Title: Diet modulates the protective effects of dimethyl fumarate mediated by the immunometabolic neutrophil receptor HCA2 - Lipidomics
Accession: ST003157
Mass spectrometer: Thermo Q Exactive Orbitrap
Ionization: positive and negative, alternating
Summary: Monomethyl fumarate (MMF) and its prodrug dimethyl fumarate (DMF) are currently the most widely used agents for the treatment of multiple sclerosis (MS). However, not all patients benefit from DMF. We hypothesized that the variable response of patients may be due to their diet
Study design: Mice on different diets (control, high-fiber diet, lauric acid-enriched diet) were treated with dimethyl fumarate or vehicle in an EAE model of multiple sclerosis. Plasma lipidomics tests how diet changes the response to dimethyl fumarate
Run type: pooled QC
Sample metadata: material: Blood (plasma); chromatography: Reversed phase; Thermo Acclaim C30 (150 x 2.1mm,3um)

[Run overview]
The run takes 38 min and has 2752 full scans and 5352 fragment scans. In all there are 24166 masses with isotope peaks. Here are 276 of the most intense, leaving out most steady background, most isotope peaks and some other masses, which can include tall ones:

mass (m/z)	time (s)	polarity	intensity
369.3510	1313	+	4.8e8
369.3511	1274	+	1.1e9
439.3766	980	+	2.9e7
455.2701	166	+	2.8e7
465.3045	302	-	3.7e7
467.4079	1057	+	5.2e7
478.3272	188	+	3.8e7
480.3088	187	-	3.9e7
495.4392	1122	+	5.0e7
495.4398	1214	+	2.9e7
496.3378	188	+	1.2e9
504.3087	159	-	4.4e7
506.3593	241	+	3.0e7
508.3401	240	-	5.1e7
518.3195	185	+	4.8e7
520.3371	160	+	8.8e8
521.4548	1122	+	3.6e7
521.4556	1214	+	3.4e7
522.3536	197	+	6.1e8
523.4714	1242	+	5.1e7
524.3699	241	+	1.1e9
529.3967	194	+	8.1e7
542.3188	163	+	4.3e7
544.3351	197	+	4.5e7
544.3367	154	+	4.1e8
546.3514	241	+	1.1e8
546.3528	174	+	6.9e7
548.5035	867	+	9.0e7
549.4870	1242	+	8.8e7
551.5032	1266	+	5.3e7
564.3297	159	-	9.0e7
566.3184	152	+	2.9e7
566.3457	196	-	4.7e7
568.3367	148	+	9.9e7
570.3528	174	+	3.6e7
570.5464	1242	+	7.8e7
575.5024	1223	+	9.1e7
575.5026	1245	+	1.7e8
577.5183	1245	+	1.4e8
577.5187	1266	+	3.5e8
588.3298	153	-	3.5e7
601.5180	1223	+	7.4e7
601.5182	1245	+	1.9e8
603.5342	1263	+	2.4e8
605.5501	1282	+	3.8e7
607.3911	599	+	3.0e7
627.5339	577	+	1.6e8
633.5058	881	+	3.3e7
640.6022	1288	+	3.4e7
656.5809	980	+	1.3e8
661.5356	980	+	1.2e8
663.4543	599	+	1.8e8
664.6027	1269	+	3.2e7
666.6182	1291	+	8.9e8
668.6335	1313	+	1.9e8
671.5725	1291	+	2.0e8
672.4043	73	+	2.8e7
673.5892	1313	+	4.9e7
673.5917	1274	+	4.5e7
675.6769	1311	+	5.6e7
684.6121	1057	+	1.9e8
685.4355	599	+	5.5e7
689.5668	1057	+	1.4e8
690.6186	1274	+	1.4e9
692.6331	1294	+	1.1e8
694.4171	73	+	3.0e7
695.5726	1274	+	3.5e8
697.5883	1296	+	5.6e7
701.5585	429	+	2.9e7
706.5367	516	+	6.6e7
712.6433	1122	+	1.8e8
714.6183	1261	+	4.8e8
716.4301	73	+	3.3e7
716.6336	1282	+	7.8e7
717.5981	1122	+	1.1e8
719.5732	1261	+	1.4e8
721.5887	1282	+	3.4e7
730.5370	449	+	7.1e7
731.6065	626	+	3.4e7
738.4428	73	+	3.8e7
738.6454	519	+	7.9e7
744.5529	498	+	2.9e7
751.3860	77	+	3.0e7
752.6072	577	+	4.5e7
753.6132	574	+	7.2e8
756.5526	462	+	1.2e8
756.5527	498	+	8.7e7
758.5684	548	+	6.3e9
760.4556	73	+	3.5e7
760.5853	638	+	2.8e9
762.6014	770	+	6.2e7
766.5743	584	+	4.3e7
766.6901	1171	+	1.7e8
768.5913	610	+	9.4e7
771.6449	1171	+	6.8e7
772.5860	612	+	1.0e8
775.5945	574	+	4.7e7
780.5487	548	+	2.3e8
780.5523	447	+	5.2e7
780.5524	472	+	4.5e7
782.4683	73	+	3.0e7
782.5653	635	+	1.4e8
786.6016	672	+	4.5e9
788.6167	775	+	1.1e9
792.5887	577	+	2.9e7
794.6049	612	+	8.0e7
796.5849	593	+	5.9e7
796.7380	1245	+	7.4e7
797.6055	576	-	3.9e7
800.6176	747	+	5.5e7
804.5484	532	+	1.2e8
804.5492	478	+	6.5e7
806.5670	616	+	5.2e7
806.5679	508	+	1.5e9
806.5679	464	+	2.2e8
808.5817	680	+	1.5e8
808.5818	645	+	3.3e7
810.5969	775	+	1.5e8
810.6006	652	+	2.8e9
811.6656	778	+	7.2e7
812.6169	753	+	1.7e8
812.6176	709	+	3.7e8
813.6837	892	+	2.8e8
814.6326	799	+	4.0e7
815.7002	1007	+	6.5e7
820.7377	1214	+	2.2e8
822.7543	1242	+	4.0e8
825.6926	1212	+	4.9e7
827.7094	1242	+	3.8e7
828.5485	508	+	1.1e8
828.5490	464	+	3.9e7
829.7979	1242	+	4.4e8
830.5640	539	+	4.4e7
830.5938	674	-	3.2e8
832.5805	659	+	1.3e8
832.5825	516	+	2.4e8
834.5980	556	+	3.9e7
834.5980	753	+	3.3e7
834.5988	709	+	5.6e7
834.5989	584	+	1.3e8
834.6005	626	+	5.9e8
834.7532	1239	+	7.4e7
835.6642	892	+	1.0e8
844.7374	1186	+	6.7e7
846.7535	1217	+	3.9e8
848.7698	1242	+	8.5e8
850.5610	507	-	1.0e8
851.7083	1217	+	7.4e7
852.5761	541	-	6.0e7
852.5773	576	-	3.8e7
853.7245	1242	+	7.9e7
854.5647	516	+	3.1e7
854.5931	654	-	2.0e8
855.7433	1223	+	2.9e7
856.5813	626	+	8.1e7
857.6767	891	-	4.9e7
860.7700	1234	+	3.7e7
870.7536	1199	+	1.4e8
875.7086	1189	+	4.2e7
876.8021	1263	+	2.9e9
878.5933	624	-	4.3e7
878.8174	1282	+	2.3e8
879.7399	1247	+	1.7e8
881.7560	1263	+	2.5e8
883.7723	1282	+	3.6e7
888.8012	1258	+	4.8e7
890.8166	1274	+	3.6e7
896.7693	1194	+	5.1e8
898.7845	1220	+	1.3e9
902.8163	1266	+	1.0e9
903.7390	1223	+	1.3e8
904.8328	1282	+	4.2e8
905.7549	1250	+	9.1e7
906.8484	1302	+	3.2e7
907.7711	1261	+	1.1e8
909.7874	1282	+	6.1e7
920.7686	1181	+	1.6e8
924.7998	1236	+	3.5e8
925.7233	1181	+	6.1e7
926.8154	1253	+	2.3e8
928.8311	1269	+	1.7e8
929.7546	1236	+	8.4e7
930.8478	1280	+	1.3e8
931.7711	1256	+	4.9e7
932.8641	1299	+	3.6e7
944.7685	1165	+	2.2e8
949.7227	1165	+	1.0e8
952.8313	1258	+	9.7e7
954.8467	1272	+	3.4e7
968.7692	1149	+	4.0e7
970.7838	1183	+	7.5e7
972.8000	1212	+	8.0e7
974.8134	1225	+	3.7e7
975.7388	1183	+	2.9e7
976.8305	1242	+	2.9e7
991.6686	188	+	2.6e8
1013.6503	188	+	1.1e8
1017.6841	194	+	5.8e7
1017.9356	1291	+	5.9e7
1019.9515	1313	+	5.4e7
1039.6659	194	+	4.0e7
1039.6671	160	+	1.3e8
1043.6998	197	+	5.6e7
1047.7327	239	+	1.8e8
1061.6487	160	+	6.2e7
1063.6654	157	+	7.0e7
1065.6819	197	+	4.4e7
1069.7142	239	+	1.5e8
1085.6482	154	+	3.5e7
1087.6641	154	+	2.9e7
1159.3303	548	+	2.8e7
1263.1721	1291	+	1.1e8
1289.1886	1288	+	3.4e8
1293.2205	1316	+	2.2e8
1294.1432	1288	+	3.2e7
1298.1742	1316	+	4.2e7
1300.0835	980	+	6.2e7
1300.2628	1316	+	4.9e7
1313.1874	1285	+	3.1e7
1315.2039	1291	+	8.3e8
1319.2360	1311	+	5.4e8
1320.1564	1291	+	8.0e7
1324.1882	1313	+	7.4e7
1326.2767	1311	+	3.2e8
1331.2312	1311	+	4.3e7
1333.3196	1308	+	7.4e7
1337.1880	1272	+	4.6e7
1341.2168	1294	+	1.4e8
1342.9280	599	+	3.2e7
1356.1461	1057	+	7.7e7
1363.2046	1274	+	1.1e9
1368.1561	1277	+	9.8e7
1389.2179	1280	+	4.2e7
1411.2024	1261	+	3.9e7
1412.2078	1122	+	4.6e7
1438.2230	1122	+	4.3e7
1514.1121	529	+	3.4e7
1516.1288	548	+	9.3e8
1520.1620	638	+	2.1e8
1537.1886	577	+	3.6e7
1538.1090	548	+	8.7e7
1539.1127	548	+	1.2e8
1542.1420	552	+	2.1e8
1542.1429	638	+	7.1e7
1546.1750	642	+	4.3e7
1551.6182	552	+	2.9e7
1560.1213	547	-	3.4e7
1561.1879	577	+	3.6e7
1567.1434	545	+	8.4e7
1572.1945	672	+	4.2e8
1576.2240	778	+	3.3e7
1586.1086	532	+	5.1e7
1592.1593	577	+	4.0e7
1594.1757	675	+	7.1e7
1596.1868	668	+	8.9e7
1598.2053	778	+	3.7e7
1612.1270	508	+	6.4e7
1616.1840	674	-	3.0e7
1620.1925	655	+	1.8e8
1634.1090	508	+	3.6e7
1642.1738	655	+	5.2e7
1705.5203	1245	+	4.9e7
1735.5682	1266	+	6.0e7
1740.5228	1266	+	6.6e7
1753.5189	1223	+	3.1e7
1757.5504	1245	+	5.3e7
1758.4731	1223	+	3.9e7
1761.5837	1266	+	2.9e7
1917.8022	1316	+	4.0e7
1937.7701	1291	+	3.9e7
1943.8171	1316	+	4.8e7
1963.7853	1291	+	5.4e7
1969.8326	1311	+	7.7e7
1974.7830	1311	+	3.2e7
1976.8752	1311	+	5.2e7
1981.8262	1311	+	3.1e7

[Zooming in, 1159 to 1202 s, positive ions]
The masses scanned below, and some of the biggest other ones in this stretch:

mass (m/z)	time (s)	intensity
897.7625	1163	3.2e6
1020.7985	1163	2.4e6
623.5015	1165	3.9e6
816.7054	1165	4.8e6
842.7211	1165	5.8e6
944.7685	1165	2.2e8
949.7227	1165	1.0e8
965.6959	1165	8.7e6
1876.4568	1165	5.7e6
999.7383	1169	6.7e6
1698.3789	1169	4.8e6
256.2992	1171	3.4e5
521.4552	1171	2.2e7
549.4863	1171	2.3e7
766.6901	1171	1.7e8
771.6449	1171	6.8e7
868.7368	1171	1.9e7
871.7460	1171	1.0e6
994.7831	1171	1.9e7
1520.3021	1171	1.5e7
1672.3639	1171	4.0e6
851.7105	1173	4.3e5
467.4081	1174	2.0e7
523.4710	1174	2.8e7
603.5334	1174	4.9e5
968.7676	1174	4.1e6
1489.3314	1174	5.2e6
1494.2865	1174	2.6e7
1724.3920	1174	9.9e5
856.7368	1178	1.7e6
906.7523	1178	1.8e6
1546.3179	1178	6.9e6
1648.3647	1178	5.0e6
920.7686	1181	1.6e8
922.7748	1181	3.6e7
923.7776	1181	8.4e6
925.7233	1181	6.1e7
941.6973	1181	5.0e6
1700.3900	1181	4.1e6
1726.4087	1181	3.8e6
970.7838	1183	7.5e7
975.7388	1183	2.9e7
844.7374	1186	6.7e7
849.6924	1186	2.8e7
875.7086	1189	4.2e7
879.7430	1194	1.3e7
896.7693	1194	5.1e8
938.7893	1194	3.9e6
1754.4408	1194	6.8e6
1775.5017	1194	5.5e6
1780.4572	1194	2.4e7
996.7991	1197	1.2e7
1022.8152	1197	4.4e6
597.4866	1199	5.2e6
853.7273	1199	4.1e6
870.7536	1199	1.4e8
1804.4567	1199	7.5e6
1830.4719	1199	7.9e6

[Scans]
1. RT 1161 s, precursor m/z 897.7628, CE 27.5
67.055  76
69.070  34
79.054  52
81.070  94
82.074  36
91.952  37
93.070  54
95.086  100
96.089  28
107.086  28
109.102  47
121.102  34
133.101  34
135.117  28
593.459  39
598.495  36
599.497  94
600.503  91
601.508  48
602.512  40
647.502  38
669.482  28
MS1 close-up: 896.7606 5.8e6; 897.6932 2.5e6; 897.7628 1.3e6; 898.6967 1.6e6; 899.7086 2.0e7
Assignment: The ion is C56H101N2O6+. Another ion of the same compound would help confirm this.
Fragment ions:
647.502 C38H67N2O6+
602.512 C38H68NO4+
600.503 C38H66NO4+
599.497 C34H67N2O6+
593.459 C34H61N2O6+
135.117 C10H15+
133.101 C10H13+
121.102 C9H13+
109.102 C8H13+
107.086 C8H11+
95.086 C7H11+
93.070 C7H9+
81.070 C6H9+
79.054 C6H7+
69.070 C5H9+
67.055 C5H7+

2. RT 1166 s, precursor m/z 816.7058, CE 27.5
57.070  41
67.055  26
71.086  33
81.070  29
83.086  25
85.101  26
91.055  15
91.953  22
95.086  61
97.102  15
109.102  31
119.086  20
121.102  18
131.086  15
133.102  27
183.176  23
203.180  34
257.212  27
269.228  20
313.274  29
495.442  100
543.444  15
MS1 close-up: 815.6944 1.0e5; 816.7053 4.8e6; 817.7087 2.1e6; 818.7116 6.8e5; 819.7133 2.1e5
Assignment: [M+NH4]+ of TG 48:4, C51H90O6 (rule-based lipid annotation).
Fragment ions:
543.444 C35H59O4+
495.442 C31H59O4+
313.274 C19H37O3+
269.228 C20H29+
257.212 C15H29O3+
203.180 C15H23+
183.176 C12H23O+
133.102 C10H13+
131.086 C10H11+
121.102 C9H13+
119.086 C9H11+
109.102 C8H13+
97.102 C7H13+
95.086 C7H11+
91.055 C7H7+
85.101 C6H13+
83.086 C6H11+
81.070 C6H9+
71.086 C5H11+
67.055 C5H7+
57.070 C4H9+

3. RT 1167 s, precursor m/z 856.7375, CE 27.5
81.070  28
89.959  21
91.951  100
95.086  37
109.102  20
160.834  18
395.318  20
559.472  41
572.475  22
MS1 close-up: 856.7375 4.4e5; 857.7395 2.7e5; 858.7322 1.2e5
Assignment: Ion formula probably C54H98NO6+.

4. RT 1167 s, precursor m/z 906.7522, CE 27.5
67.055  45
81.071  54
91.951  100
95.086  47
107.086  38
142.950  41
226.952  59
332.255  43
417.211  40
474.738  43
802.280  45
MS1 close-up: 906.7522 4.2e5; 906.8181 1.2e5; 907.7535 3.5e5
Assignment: Ion formula probably C58H100NO6+. Much of the strong signal is not assigned to this ion.

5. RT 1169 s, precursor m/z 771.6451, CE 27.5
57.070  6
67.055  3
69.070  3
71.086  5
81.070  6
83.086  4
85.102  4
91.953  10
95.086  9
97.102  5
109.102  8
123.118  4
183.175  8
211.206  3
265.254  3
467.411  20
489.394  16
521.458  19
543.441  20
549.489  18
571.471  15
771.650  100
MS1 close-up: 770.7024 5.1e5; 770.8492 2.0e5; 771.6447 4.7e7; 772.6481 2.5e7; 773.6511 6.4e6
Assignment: Likely formula C47H88O6 ([M+Na]+, ion C47H88NaO6+). Class: Glycerolipids.
Fragment ions:
771.650 precursor
571.471 C35H64NaO4+
543.441 C33H60NaO4+
265.254 C18H33O+
211.206 C14H27O+
183.175 C12H23O+
123.118 C9H15+
109.102 C8H13+
97.102 C7H13+
95.086 C7H11+
85.102 C6H13+
83.086 C6H11+
81.070 C6H9+
71.086 C5H11+
69.070 C5H9+
67.055 C5H7+
57.070 C4H9+

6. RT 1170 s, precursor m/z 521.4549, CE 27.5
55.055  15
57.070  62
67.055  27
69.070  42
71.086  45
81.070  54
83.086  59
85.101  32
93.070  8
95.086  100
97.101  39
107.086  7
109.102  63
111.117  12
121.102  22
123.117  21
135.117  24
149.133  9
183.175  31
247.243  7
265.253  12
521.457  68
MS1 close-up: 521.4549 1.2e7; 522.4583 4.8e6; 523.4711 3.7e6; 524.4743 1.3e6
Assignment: Likely formula C33H62O5 ([M+H-H2O]+, ion C33H61O4+). Class: Glycerolipids.
Fragment ions:
521.457 precursor
265.253 C18H33O+
247.243 C18H31+
183.175 C12H23O+
149.133 C11H17+
135.117 C10H15+
123.117 C9H15+
121.102 C9H13+
111.117 C8H15+
109.102 C8H13+
107.086 C8H11+
97.101 C7H13+
95.086 C7H11+
93.070 C7H9+
85.101 C6H13+
83.086 C6H11+
81.070 C6H9+
71.086 C5H11+
69.070 C5H9+
67.055 C5H7+
57.070 C4H9+
55.055 C4H7+

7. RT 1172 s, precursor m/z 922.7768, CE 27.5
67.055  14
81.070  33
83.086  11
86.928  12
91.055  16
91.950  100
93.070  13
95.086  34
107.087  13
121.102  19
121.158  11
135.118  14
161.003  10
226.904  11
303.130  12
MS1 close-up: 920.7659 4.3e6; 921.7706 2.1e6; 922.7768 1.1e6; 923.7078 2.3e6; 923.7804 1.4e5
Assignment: Ion formula probably C59H104NO6+. A better scan would help confirm this.
Fragment ions:
135.118 C10H15+
121.102 C9H13+
107.087 C8H11+
95.086 C7H11+
93.070 C7H9+
91.055 C7H7+
83.086 C6H11+
81.070 C6H9+
67.055 C5H7+

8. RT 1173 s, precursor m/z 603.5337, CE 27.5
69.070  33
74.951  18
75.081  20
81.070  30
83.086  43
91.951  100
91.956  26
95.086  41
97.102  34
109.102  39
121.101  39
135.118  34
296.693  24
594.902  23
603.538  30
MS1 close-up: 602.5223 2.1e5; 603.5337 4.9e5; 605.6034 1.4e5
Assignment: Ion formula probably C39H71O4+. This spectrum alone may not be enough to confirm it.
Fragment ions:
603.538 precursor
135.118 C10H15+
121.101 C9H13+
109.102 C8H13+
97.102 C7H13+
95.086 C7H11+
83.086 C6H11+
81.070 C6H9+
75.081 C4H11O+
69.070 C5H9+

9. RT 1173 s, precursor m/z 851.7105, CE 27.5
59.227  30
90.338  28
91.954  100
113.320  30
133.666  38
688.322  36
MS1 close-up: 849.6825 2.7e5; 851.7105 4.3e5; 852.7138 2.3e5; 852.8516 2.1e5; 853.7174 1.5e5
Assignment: The ion is C55H95O6+. Another ion of the same compound would help confirm this. Much of the strong signal is not assigned to this ion.

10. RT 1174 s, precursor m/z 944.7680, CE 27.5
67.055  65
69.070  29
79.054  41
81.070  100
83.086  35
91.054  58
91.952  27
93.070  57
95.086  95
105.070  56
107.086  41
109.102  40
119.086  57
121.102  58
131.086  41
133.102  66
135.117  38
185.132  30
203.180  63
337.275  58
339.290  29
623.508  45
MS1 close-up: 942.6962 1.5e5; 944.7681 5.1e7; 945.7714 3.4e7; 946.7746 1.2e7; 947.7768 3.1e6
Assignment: Level 3: TG 58:10 | C61H98O6 | [M+NH4]+.
Fragment ions:
623.508 C41H67O4+
339.290 C21H39O3+
337.275 C21H37O3+
203.180 C15H23+
185.132 C14H17+
135.117 C10H15+
133.102 C10H13+
131.086 C10H11+
121.102 C9H13+
119.086 C9H11+
109.102 C8H13+
107.086 C8H11+
105.070 C8H9+
95.086 C7H11+
93.070 C7H9+
91.054 C7H7+
83.086 C6H11+
81.070 C6H9+
79.054 C6H7+
69.070 C5H9+
67.055 C5H7+

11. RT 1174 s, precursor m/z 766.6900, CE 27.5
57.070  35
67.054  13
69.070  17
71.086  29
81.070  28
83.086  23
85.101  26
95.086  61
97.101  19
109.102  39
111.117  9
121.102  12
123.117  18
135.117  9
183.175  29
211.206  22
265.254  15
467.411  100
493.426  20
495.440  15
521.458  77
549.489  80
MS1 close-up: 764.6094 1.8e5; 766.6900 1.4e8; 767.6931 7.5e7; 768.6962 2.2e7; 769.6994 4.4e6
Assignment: Comes out with scan 5, and the two masses fit one molecule, C47H88O6, as [M+Na]+ there and [M+NH4]+ here. [M+NH4]+ of TG 44:1, C47H88O6 (rule-based lipid annotation).
Fragment ions:
549.489 C35H65O4+
521.458 C33H61O4+
495.440 C31H59O4+
493.426 C31H57O4+
467.411 C29H55O4+
265.254 C18H33O+
211.206 C14H27O+
183.175 C12H23O+
135.117 C10H15+
123.117 C9H15+
121.102 C9H13+
111.117 C8H15+
109.102 C8H13+
97.101 C7H13+
95.086 C7H11+
85.101 C6H13+
83.086 C6H11+
81.070 C6H9+
71.086 C5H11+
69.070 C5H9+
67.054 C5H7+
57.070 C4H9+

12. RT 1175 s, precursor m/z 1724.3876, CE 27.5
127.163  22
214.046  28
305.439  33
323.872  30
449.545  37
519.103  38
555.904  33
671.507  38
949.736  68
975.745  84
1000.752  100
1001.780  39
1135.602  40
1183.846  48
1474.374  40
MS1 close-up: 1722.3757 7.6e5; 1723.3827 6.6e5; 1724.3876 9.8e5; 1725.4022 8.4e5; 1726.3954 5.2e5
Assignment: The ion is C110H188NaO12+. Another ion of the same compound would help confirm this. Much of the strong signal is not assigned to this ion.

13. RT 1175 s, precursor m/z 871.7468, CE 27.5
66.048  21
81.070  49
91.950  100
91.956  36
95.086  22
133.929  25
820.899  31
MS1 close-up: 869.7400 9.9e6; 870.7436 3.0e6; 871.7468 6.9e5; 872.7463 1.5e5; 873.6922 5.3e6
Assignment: Ion formula probably C54H99N2O6+. Another ion of the same compound would help confirm this. Much of the strong signal is not assigned to this ion.

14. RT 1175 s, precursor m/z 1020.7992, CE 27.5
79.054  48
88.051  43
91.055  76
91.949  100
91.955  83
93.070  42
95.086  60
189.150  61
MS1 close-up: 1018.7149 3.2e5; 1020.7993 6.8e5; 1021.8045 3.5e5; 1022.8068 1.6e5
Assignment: The ion is C67H106NO6+. Class: Glycerolipids. A better scan would help confirm this.
Fragment ions:
189.150 C10H21O3+
95.086 C7H11+
93.070 C7H9+
91.055 C7H7+
79.054 C6H7+

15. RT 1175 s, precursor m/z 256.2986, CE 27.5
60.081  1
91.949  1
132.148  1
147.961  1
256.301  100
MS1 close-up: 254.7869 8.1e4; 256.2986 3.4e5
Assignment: Ion formula probably C17H38N+.

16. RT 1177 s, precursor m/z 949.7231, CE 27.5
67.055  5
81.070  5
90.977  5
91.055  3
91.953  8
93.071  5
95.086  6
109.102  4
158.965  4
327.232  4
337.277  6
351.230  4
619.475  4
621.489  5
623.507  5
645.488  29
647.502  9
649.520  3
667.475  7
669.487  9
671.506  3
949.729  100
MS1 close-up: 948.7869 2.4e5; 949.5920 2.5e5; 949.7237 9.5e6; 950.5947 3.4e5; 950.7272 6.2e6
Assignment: Comes out with scan 10, and together they fit one molecule, C61H98O6, as [M+NH4]+ there and [M+Na]+ here. So this ion is probably C61H98NaO6+.
Fragment ions:
949.729 precursor
337.277 C21H37O3+
109.102 C8H13+
95.086 C7H11+
93.071 C7H9+
91.055 C7H7+
81.070 C6H9+
67.055 C5H7+

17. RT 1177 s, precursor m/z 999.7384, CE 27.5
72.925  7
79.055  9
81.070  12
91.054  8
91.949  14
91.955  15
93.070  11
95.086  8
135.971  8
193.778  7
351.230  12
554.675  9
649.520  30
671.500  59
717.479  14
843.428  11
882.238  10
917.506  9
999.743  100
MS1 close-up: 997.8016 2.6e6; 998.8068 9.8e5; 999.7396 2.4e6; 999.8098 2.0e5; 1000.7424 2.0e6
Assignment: Likely formula C65H100O6 ([M+Na]+, ion C65H100NaO6+). Class: Glycerolipids. A better scan would help confirm this.
Fragment ions:
999.743 precursor
671.500 C43H68NaO4+
351.230 C22H32NaO2+
95.086 C7H11+
93.070 C7H9+
91.054 C7H7+
81.070 C6H9+
79.055 C6H7+

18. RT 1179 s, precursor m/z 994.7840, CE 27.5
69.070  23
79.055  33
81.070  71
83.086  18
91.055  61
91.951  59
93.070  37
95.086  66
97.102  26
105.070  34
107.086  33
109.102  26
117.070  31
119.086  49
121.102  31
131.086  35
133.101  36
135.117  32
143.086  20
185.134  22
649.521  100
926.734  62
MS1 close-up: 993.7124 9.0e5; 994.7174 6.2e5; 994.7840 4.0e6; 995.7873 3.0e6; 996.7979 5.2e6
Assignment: Elutes with scan 17, and together they fit one molecule, C65H100O6, as [M+Na]+ there and [M+NH4]+ here. The ion is then C65H104NO6+.
Fragment ions:
926.734 C60H96NO6+ (loss of C5H8)
649.521 C43H69O4+
185.134 C14H17+
143.086 C11H11+
135.117 C10H15+
133.101 C10H13+
131.086 C10H11+
121.102 C9H13+
119.086 C9H11+
117.070 C9H9+
109.102 C8H13+
107.086 C8H11+
105.070 C8H9+
97.102 C7H13+
95.086 C7H11+
93.070 C7H9+
91.055 C7H7+
83.086 C6H11+
81.070 C6H9+
79.055 C6H7+
69.070 C5H9+

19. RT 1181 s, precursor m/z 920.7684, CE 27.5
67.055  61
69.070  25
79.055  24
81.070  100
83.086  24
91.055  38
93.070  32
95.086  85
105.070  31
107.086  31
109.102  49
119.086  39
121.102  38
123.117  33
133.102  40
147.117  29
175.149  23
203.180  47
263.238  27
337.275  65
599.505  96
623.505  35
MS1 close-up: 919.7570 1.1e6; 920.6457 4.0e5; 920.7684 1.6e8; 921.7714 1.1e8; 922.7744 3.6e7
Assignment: Lipid: TG 56:8 (C59H98O6, [M+NH4]+).
Fragment ions:
623.505 C41H67O4+
599.505 C39H67O4+
337.275 C21H37O3+
263.238 C18H31O+
203.180 C15H23+
175.149 C13H19+
147.117 C11H15+
133.102 C10H13+
123.117 C9H15+
121.102 C9H13+
119.086 C9H11+
109.102 C8H13+
107.086 C8H11+
105.070 C8H9+
95.086 C7H11+
93.070 C7H9+
91.055 C7H7+
83.086 C6H11+
81.070 C6H9+
79.055 C6H7+
69.070 C5H9+
67.055 C5H7+

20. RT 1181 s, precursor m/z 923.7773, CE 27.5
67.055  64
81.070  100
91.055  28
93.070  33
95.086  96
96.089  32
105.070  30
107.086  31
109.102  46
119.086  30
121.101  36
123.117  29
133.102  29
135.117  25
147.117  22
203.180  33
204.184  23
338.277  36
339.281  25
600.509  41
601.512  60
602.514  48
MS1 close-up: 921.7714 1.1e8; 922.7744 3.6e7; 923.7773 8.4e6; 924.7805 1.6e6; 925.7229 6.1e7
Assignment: The ion is C58H103N2O6+. Another ion of the same compound would help confirm this.
Fragment ions:
602.514 C38H68NO4+
339.281 C23H35N2+
203.180 C15H23+
147.117 C11H15+
135.117 C10H15+
133.102 C10H13+
123.117 C9H15+
121.101 C9H13+
119.086 C9H11+
109.102 C8H13+
107.086 C8H11+
105.070 C8H9+
95.086 C7H11+
93.070 C7H9+
91.055 C7H7+
81.070 C6H9+
67.055 C5H7+

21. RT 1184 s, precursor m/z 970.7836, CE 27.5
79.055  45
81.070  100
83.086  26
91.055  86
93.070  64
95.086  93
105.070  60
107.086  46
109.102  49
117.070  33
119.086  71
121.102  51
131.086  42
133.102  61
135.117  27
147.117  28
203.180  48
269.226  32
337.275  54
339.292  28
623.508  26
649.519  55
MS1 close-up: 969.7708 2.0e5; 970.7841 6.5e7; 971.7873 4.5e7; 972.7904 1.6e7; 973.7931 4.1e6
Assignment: The ion is C63H104NO6+. Class: Glycerolipids.
Fragment ions:
649.519 C43H69O4+
339.292 C21H39O3+
337.275 C21H37O3+
269.226 C20H29+
203.180 C15H23+
147.117 C11H15+
135.117 C10H15+
133.102 C10H13+
131.086 C10H11+
121.102 C9H13+
119.086 C9H11+
117.070 C9H9+
109.102 C8H13+
107.086 C8H11+
105.070 C8H9+
95.086 C7H11+
93.070 C7H9+
91.055 C7H7+
83.086 C6H11+
81.070 C6H9+
79.055 C6H7+

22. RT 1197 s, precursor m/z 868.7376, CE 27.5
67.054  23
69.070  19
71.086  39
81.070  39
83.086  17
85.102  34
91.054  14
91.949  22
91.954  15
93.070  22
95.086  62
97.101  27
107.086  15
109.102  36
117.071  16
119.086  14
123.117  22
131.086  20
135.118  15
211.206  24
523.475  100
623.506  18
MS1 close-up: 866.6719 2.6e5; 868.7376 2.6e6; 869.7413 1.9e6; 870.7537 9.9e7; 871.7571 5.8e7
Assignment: Likely formula C55H94O6 ([M+NH4]+, ion C55H98NO6+). Class: Glycerolipids.
Fragment ions:
623.506 C41H67O4+
523.475 C33H63O4+
211.206 C14H27O+
135.118 C10H15+
131.086 C10H11+
123.117 C9H15+
119.086 C9H11+
117.071 C9H9+
109.102 C8H13+
107.086 C8H11+
97.101 C7H13+
95.086 C7H11+
93.070 C7H9+
91.054 C7H7+
85.102 C6H13+
83.086 C6H11+
81.070 C6H9+
71.086 C5H11+
69.070 C5H9+
67.054 C5H7+

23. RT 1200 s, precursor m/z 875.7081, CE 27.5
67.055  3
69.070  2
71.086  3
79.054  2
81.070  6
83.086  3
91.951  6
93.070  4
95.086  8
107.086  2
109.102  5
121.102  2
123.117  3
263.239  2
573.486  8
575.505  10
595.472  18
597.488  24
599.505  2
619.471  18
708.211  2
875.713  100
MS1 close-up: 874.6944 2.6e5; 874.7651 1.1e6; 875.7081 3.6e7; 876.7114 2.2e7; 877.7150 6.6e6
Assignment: Likely formula C55H96O6 ([M+Na]+, ion C55H96NaO6+). Class: Glycerolipids.
Fragment ions:
875.713 precursor
619.471 C39H64NaO4+
263.239 C18H31O+
123.117 C9H15+
121.102 C9H13+
109.102 C8H13+
107.086 C8H11+
95.086 C7H11+
93.070 C7H9+
83.086 C6H11+
81.070 C6H9+
79.054 C6H7+
71.086 C5H11+
69.070 C5H9+
67.055 C5H7+

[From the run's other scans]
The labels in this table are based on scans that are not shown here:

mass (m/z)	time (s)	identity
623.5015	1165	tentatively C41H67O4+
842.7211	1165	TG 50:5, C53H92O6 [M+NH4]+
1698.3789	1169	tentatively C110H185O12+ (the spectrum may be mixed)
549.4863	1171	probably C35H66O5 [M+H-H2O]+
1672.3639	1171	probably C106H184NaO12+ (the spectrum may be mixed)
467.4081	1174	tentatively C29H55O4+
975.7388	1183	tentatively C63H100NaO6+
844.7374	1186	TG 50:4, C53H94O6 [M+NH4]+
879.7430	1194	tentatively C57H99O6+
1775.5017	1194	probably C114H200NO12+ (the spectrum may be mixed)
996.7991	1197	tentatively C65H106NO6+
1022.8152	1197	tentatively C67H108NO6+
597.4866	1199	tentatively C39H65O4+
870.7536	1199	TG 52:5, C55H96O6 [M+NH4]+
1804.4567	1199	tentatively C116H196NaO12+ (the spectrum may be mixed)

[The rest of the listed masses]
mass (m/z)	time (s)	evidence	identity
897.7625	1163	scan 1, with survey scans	probably an isotope peak of 894.7528, and not the ion that its scan alone suggests
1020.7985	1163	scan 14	probably C67H106NO6+
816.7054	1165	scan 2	TG 48:4, C51H90O6 [M+NH4]+
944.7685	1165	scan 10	TG 58:10, C61H98O6 [M+NH4]+
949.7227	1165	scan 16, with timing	probably [M+Na]+ of the molecule that gives 944.7685 (TG 58:10)
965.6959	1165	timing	probably [M+K]+ of the molecule that gives 944.7685 (TG 58:10)
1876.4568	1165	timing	probably [2M+Na]+ of the molecule that gives 944.7685 (TG 58:10)
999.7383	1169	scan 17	probably C65H100O6 [M+Na]+
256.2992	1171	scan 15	tentatively C17H38N+
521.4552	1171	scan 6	probably C33H62O5 [M+H-H2O]+
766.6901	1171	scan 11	TG 44:1, C47H88O6 [M+NH4]+
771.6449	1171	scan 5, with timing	probably [M+Na]+ of the molecule that gives 766.6901 (TG 44:1)
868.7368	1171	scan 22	probably C55H94O6 [M+NH4]+
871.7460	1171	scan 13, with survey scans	probably an isotope peak of 868.7368, and not the ion that its scan alone suggests
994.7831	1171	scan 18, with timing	probably [M+NH4]+ of the molecule that gives 999.7383 (C65H100O6)
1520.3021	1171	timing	probably [2M+Na]+ of the molecule that gives 766.6901 (TG 44:1)
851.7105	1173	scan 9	probably C55H95O6+ (the spectrum may be mixed)
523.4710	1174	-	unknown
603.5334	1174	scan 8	tentatively C39H71O4+
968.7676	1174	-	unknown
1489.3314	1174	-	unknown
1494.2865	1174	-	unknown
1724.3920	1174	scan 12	probably C110H188NaO12+ (the spectrum may be mixed)
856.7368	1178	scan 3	tentatively C54H98NO6+
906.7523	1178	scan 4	tentatively C58H100NO6+ (the spectrum may be mixed)
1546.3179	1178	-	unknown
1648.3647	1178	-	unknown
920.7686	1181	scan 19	TG 56:8, C59H98O6 [M+NH4]+
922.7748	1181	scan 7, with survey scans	probably an isotope peak of 920.7686, and not the ion that its scan alone suggests
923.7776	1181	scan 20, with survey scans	probably an isotope peak of 920.7686, and not the ion that its scan alone suggests
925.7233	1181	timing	probably [M+Na]+ of the molecule that gives 920.7686 (TG 56:8)
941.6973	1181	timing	probably [M+K]+ of the molecule that gives 920.7686 (TG 56:8)
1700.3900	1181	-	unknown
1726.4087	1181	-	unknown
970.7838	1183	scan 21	C63H104NO6+
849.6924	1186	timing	probably [M+Na]+ of the molecule that gives 844.7374 (TG 50:4)
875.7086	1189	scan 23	probably C55H96O6 [M+Na]+
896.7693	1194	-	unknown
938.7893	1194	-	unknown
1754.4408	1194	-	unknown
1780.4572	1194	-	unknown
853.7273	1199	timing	probably [M+H]+ of the molecule that gives 870.7536 (TG 52:5)
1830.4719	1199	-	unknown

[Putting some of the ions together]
- At 1165 s, 4 masses probably come from one molecule, TG 58:10 (C61H98O6): 944.7685 [M+NH4]+, 949.7227 [M+Na]+, 965.6959 [M+K]+ and 1876.4568 [2M+Na]+.
- At 1169 s, 2 masses probably come from one molecule, C65H100O6: 999.7383 [M+Na]+ and 994.7831 [M+NH4]+.
- At 1171 s, 3 masses probably come from one molecule, TG 44:1 (C47H88O6): 766.6901 [M+NH4]+, 771.6449 [M+Na]+ and 1520.3021 [2M+Na]+.
- At 1181 s, 3 masses probably come from one molecule, TG 56:8 (C59H98O6): 920.7686 [M+NH4]+, 925.7233 [M+Na]+ and 941.6973 [M+K]+.
- At 1186 s, 2 masses probably come from one molecule, TG 50:4 (C53H94O6): 844.7374 [M+NH4]+ and 849.6924 [M+Na]+.
- At 1199 s, 2 masses probably come from one molecule, TG 52:5 (C55H96O6): 870.7536 [M+NH4]+ and 853.7273 [M+H]+.